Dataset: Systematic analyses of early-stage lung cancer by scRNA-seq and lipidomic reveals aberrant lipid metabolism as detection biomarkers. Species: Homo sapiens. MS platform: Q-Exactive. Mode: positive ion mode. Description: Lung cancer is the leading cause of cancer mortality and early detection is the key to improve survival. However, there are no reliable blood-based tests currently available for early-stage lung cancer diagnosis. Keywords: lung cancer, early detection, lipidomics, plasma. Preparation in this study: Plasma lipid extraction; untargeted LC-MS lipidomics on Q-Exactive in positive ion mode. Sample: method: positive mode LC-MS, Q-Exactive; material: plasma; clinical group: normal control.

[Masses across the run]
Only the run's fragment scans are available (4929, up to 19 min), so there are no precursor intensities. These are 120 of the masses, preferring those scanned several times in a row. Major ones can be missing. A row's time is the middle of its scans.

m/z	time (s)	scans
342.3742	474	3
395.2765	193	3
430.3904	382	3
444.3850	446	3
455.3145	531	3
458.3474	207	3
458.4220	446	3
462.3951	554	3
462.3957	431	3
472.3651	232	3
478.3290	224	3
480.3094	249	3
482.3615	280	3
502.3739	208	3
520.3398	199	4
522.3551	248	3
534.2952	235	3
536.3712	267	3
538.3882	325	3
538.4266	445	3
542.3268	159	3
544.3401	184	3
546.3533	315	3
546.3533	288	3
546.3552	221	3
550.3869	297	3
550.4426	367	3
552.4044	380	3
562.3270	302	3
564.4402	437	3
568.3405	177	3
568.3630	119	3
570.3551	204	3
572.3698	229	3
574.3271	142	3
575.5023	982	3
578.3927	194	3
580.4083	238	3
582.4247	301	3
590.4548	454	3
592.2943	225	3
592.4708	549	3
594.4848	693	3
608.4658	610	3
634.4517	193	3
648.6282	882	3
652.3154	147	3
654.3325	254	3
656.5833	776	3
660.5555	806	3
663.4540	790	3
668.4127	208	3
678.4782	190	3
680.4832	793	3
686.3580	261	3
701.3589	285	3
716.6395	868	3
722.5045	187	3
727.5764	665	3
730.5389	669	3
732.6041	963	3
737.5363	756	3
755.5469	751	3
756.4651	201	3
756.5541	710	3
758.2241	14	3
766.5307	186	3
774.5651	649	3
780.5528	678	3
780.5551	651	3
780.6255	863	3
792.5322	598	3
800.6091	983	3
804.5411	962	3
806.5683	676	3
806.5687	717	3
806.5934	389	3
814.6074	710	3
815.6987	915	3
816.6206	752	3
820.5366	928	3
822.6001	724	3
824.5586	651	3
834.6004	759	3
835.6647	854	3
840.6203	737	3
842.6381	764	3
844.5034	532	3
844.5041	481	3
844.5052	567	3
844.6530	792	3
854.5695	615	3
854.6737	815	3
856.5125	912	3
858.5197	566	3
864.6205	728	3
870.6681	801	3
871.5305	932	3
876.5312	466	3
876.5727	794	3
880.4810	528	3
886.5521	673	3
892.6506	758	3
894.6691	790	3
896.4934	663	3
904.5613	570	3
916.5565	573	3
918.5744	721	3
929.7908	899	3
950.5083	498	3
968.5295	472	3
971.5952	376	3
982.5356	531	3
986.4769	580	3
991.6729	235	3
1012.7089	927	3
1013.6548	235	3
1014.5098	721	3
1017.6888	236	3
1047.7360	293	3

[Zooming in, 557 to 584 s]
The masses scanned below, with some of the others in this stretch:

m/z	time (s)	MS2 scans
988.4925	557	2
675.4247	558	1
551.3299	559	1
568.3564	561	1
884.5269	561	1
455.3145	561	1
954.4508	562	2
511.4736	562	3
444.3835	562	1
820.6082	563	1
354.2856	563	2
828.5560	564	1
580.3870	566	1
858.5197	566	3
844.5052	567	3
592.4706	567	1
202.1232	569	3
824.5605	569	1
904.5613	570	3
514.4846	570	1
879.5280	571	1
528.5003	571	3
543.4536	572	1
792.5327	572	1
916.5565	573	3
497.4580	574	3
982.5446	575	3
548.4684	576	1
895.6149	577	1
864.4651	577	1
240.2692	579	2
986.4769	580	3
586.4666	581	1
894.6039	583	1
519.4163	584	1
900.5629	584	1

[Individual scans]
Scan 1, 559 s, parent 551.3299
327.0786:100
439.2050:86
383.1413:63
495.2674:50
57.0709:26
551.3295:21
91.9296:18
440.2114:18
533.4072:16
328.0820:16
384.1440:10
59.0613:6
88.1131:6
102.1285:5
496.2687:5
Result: Tentatively bis(2,4-ditert-butylphenyl) phenyl phosphate, CC(C)(C)c1ccc(OP(=O)(Oc2ccccc2)Oc2ccc(C(C)(C)C)cc2C(C)(C)C)c(C(C)(C)C)c1 (C34H47O4P, [M+H]+). Estimated probability 0.68. Likely class: Organic phosphoric acids and derivatives.
Peak formulas, by exact mass: 57.0709: C4H9+; 327.0786: C18H16O4P+; 383.1413: C22H24O4P+ (loss of C12H24); 439.2050: C26H32O4P+ (loss of C8H16); 495.2674: C30H40O4P+ (loss of C4H8); 551.3295: precursor
Possible structures for C34H47O4P [M+H]+ (probability): bis(2,4-ditert-butylphenyl) phenyl phosphate, CC(C)(C)c1ccc(OP(=O)(Oc2ccccc2)Oc2ccc(C(C)(C)C)cc2C(C)(C)C)c(C(C)(C)C)c1: 68%; none of these: 32%

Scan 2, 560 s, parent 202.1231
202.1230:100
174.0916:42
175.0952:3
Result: Tentatively 6-ethoxy-2,4-dimethylquinoline, CCOc1ccc2nc(C)cc(C)c2c1 (C13H15NO, [M+H]+). Estimated probability 0.66.
Peak formulas, by exact mass: 174.0916: C11H12NO+ (loss of C2H4); 202.1230: precursor
Possible structures for C13H15NO [M+H]+ (probability): 6-ethoxy-2,4-dimethylquinoline, CCOc1ccc2nc(C)cc(C)c2c1: 66%; none of these: 34%

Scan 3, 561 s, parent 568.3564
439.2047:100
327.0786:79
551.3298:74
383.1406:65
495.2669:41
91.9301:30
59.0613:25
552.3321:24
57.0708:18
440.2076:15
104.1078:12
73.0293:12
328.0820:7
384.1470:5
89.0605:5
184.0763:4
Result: Elutes with scan 1, and together they fit one molecule, C34H47O4P, as [M+H]+ there and [M+NH4]+ here. That would make the ion C34H51NO4P+.
Peak formulas, by exact mass: 57.0708: C4H9+; 327.0786: C18H16O4P+; 383.1406: C22H24O4P+ (loss of C12H27N); 439.2047: C26H32O4P+ (loss of C8H19N); 495.2669: C30H40O4P+ (loss of C4H11N); 551.3298: C34H48O4P+ (loss of NH3)
Possible structures for C34H47O4P [M+NH4]+ (probability): bis(2,4-ditert-butylphenyl) phenyl phosphate, CC(C)(C)c1ccc(OP(=O)(Oc2ccccc2)Oc2ccc(C(C)(C)C)cc2C(C)(C)C)c(C(C)(C)C)c1: 44%; CC(C)(C)c1ccc(OP(=O)(Oc2ccc(C(C)(C)C)cc2)Oc2ccc(C(C)(C)C)cc2C(C)(C)C)cc1 (in silico): 4%; none of these: 52%

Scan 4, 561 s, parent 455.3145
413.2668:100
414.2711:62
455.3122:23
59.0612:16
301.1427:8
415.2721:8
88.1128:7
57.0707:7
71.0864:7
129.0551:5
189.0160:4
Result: Ion formula probably C27H44NaO4+. Estimated probability 0.58.
Peak formulas, by exact mass: 57.0707: C4H9+; 71.0864: C5H11+; 129.0551: C6H9O3+; 189.0160: C8H6NaO4+; 301.1427: C16H22NaO4+ (loss of C11H22); 413.2668: C24H38NaO4+ (loss of C3H6); 455.3122: precursor
Possible structures for C27H44O4 [M+Na]+ (probability): 1-O-hexadecyl 2-O-propan-2-yl benzene-1,2-dicarboxylate, CCCCCCCCCCCCCCCCOC(=O)c1ccccc1C(=O)OC(C)C: 29%; none of these: 71%

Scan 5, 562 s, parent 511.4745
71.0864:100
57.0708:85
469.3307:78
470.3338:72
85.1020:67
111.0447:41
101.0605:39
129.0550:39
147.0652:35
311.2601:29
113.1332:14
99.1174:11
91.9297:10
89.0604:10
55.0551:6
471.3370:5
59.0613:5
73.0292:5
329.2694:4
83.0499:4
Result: Ion formula C32H63O4+; adduct and structure open. Estimated probability 0.99. Likely class: Fatty Acyls.
Peak formulas, by exact mass: 55.0551: C4H7+; 57.0708: C4H9+; 71.0864: C5H11+; 73.0292: C3H5O2+; 83.0499: C5H7O+; 85.1020: C6H13+; 99.1174: C7H15+; 101.0605: C5H9O2+; 111.0447: C6H7O2+; 113.1332: C8H17+; 129.0550: C6H9O3+; 147.0652: C6H11O4+; 311.2601: C19H35O3+; 329.2694: C19H37O4+ (loss of C13H26)

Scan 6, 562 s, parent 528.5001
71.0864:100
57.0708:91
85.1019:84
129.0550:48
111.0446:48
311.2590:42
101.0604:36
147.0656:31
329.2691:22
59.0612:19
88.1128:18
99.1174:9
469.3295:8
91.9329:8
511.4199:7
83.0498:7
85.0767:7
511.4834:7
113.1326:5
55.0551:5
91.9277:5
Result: Ion C32H66NO4+, likely [M+NH4]+ of C32H62O4; structure open. Estimated probability 0.99. Likely class: Fatty Acyls.
Peak formulas, by exact mass: 55.0551: C4H7+; 57.0708: C4H9+; 71.0864: C5H11+; 83.0498: C5H7O+; 85.1019: C6H13+; 99.1174: C7H15+; 101.0604: C5H9O2+; 111.0446: C6H7O2+; 113.1326: C8H17+; 129.0550: C6H9O3+; 147.0656: C6H11O4+; 329.2691: C19H37O4+ (loss of C13H29N)
Possible structures for C32H62O4 [M+NH4]+ (probability): bis(11-methyldodecyl) hexanedioate, CC(C)CCCCCCCCCCOC(=O)CCCCC(=O)OCCCCCCCCCCC(C)C: 23%; ditridecyl hexanedioate, CCCCCCCCCCCCCOC(=O)CCCCC(=O)OCCCCCCCCCCCCC: 6%; bis(3-butylnonyl) hexanedioate, CCCCCCC(CCCC)CCOC(=O)CCCCC(=O)OCCC(CCCC)CCCCCC: 5%; none of these: 66%

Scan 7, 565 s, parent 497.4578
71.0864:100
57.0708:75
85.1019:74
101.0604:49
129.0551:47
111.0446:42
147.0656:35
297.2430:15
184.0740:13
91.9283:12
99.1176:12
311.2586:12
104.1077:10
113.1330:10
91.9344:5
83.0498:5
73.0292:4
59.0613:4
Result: Ion formula C31H61O4+; adduct and structure open. Estimated probability 0.99. Likely class: Fatty Acyls.
Peak formulas, by exact mass: 57.0708: C4H9+; 71.0864: C5H11+; 73.0292: C3H5O2+; 83.0498: C5H7O+; 85.1019: C6H13+; 99.1176: C7H15+; 101.0604: C5H9O2+; 111.0446: C6H7O2+; 113.1330: C8H17+; 129.0551: C6H9O3+; 147.0656: C6H11O4+; 297.2430: C18H33O3+; 311.2586: C19H35O3+ (loss of C12H26O)

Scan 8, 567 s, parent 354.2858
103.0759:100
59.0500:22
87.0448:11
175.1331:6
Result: Ion C17H40NO6+, likely [M+NH4]+ of C17H36O6; structure open. Estimated probability 0.95. Likely class: Organooxygen compounds.
Peak formulas, by exact mass: 59.0500: C3H7O+; 87.0448: C4H7O2+; 103.0759: C5H11O2+; 175.1331: C9H19O3+
Possible structures for C17H36O6 [M+NH4]+ (probability): CCCCOCCOCCOCOCCOCCOCCCC: 42%; none of these: 58%

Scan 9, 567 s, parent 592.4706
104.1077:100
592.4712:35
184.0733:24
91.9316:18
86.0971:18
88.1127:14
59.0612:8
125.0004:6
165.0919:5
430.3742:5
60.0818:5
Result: [M+H]+ of LPC O-24:1, C32H66NO6P. Estimated probability 0.92.
Peak formulas, by exact mass: 60.0818: C3H10N+; 86.0971: C5H12N+; 88.1127: C5H14N+; 104.1077: C5H14NO+; 125.0004: C2H6O4P+; 165.0919: C10H13O2+; 592.4712: precursor

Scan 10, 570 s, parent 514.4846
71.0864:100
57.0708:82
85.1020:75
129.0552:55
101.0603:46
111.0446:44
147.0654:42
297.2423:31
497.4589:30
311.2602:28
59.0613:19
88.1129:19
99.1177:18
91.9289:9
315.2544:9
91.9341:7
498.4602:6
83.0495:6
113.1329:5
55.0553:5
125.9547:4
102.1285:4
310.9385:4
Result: Ion C31H64NO4+, likely [M+NH4]+ of C31H60O4; structure open. Estimated probability 0.99. Likely class: Fatty Acyls.
Peak formulas, by exact mass: 55.0553: C4H7+; 57.0708: C4H9+; 71.0864: C5H11+; 83.0495: C5H7O+; 85.1020: C6H13+; 99.1177: C7H15+; 101.0603: C5H9O2+; 111.0446: C6H7O2+; 113.1329: C8H17+; 129.0552: C6H9O3+; 147.0654: C6H11O4+; 315.2544: C18H35O4+ (loss of C13H29N); 497.4589: C31H61O4+ (loss of NH3)
Possible structures for C31H60O4 [M+NH4]+ (probability): 1-O-dodecyl 6-O-tridecyl hexanedioate, CCCCCCCCCCCCCOC(=O)CCCCC(=O)OCCCCCCCCCCCC: 11%; CC(C)CCCCCCCCCCOC(=O)CCCCC(=O)OCCCCCCCCCC(C)C (in silico): 4%; none of these: 85%

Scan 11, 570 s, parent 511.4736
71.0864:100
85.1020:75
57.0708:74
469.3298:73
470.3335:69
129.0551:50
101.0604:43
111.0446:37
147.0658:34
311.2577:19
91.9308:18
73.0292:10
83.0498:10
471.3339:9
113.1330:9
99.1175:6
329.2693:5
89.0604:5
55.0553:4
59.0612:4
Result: Ion formula C32H63O4+; adduct and structure open. Estimated probability 0.99. Likely class: Fatty Acyls.
Peak formulas, by exact mass: 55.0553: C4H7+; 57.0708: C4H9+; 71.0864: C5H11+; 73.0292: C3H5O2+; 83.0498: C5H7O+; 85.1020: C6H13+; 99.1175: C7H15+; 101.0604: C5H9O2+; 111.0446: C6H7O2+; 113.1330: C8H17+; 129.0551: C6H9O3+; 147.0658: C6H11O4+; 311.2577: C19H35O3+; 329.2693: C19H37O4+ (loss of C13H26)

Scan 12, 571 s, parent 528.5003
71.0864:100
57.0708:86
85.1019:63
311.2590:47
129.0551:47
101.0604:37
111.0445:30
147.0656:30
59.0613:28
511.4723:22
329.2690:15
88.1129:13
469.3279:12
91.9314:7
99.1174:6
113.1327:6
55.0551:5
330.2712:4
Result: Ion C32H66NO4+, likely [M+NH4]+ of C32H62O4; structure open. Estimated probability 0.99. Likely class: Fatty Acyls.
Peak formulas, by exact mass: 55.0551: C4H7+; 57.0708: C4H9+; 71.0864: C5H11+; 85.1019: C6H13+; 99.1174: C7H15+; 101.0604: C5H9O2+; 111.0445: C6H7O2+; 113.1327: C8H17+; 129.0551: C6H9O3+; 147.0656: C6H11O4+; 329.2690: C19H37O4+ (loss of C13H29N); 511.4723: C32H63O4+ (loss of NH3)
Possible structures for C32H62O4 [M+NH4]+ (probability): bis(11-methyldodecyl) hexanedioate, CC(C)CCCCCCCCCCOC(=O)CCCCC(=O)OCCCCCCCCCCC(C)C: 23%; ditridecyl hexanedioate, CCCCCCCCCCCCCOC(=O)CCCCC(=O)OCCCCCCCCCCCCC: 6%; bis(3-butylnonyl) hexanedioate, CCCCCCC(CCCC)CCOC(=O)CCCCC(=O)OCCC(CCCC)CCCCCC: 5%; none of these: 66%

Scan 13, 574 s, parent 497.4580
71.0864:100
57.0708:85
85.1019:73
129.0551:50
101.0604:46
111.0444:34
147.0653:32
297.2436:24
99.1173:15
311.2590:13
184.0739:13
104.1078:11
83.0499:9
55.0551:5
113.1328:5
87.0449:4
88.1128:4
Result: Ion formula C31H61O4+; adduct and structure open. Estimated probability 0.99. Likely class: Fatty Acyls.
Peak formulas, by exact mass: 55.0551: C4H7+; 57.0708: C4H9+; 71.0864: C5H11+; 83.0499: C5H7O+; 85.1019: C6H13+; 87.0449: C4H7O2+; 99.1173: C7H15+; 101.0604: C5H9O2+; 111.0444: C6H7O2+; 113.1328: C8H17+; 129.0551: C6H9O3+; 147.0653: C6H11O4+; 297.2436: C18H33O3+; 311.2590: C19H35O3+ (loss of C12H26O)

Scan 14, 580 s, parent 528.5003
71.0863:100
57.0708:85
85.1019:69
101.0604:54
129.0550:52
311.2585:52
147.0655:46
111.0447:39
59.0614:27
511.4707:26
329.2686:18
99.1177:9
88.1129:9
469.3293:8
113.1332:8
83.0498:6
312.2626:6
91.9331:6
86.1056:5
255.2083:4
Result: Ion C32H66NO4+, likely [M+NH4]+ of C32H62O4; structure open. Estimated probability 0.99. Likely class: Fatty Acyls.
Peak formulas, by exact mass: 57.0708: C4H9+; 71.0863: C5H11+; 83.0498: C5H7O+; 85.1019: C6H13+; 99.1177: C7H15+; 101.0604: C5H9O2+; 111.0447: C6H7O2+; 113.1332: C8H17+; 129.0550: C6H9O3+; 147.0655: C6H11O4+; 329.2686: C19H37O4+ (loss of C13H29N); 511.4707: C32H63O4+ (loss of NH3)
Possible structures for C32H62O4 [M+NH4]+ (probability): bis(11-methyldodecyl) hexanedioate, CC(C)CCCCCCCCCCOC(=O)CCCCC(=O)OCCCCCCCCCCC(C)C: 23%; ditridecyl hexanedioate, CCCCCCCCCCCCCOC(=O)CCCCC(=O)OCCCCCCCCCCCCC: 6%; bis(3-butylnonyl) hexanedioate, CCCCCCC(CCCC)CCOC(=O)CCCCC(=O)OCCC(CCCC)CCCCCC: 5%; none of these: 66%

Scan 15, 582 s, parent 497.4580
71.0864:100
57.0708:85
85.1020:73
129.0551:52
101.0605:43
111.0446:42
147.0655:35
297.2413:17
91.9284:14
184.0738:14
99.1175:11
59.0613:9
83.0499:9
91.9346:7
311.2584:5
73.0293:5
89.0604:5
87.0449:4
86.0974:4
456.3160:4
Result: Ion formula C31H61O4+; adduct and structure open. Estimated probability 0.99. Likely class: Fatty Acyls.
Peak formulas, by exact mass: 57.0708: C4H9+; 71.0864: C5H11+; 73.0293: C3H5O2+; 83.0499: C5H7O+; 85.1020: C6H13+; 87.0449: C4H7O2+; 99.1175: C7H15+; 101.0605: C5H9O2+; 111.0446: C6H7O2+; 129.0551: C6H9O3+; 147.0655: C6H11O4+; 311.2584: C19H35O3+ (loss of C12H26O)

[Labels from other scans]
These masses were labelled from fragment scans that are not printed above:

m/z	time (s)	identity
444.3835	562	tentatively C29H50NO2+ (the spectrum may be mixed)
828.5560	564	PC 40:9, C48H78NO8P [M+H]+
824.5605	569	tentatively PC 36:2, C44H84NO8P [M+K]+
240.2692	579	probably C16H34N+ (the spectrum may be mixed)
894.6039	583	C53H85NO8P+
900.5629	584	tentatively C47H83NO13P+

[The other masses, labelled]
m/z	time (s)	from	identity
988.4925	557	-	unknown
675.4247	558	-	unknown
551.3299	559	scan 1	tentatively bis(2,4-ditert-butylphenyl) phenyl phosphate, C34H47O4P [M+H]+, usually a lab contaminant
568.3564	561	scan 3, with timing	probably [M+NH4]+ of the molecule that gives 551.3299 (tentatively bis(2,4-ditert-butylphenyl) phenyl phosphate), usually a lab contaminant
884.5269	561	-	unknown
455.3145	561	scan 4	tentatively C27H44NaO4+
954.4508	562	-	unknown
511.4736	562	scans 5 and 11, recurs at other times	C32H63O4+ (perhaps background, or a peak's tail)
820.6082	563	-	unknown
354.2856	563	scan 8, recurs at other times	probably C17H36O6 [M+NH4]+ (perhaps background, or a peak's tail)
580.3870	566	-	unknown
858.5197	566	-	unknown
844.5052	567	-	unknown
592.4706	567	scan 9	LPC O-24:1, C32H66NO6P [M+H]+
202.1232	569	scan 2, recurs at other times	tentatively 6-ethoxy-2,4-dimethylquinoline, C13H15NO [M+H]+ (perhaps background, or a peak's tail)
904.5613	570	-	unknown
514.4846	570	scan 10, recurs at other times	probably C31H60O4 [M+NH4]+ (perhaps background, or a peak's tail)
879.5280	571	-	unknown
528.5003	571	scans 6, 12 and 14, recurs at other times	probably C32H62O4 [M+NH4]+ (perhaps background, or a peak's tail)
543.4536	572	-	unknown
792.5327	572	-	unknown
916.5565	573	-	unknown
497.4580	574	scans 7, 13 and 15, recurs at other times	C31H61O4+ (perhaps background, or a peak's tail)
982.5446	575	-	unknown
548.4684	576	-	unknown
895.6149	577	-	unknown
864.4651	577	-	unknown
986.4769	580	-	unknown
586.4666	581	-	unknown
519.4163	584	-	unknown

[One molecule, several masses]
- At 559 s, 2 masses probably come from one molecule, tentatively bis(2,4-ditert-butylphenyl) phenyl phosphate (C34H47O4P), usually a lab contaminant: 551.3299 [M+H]+ and 568.3564 [M+NH4]+.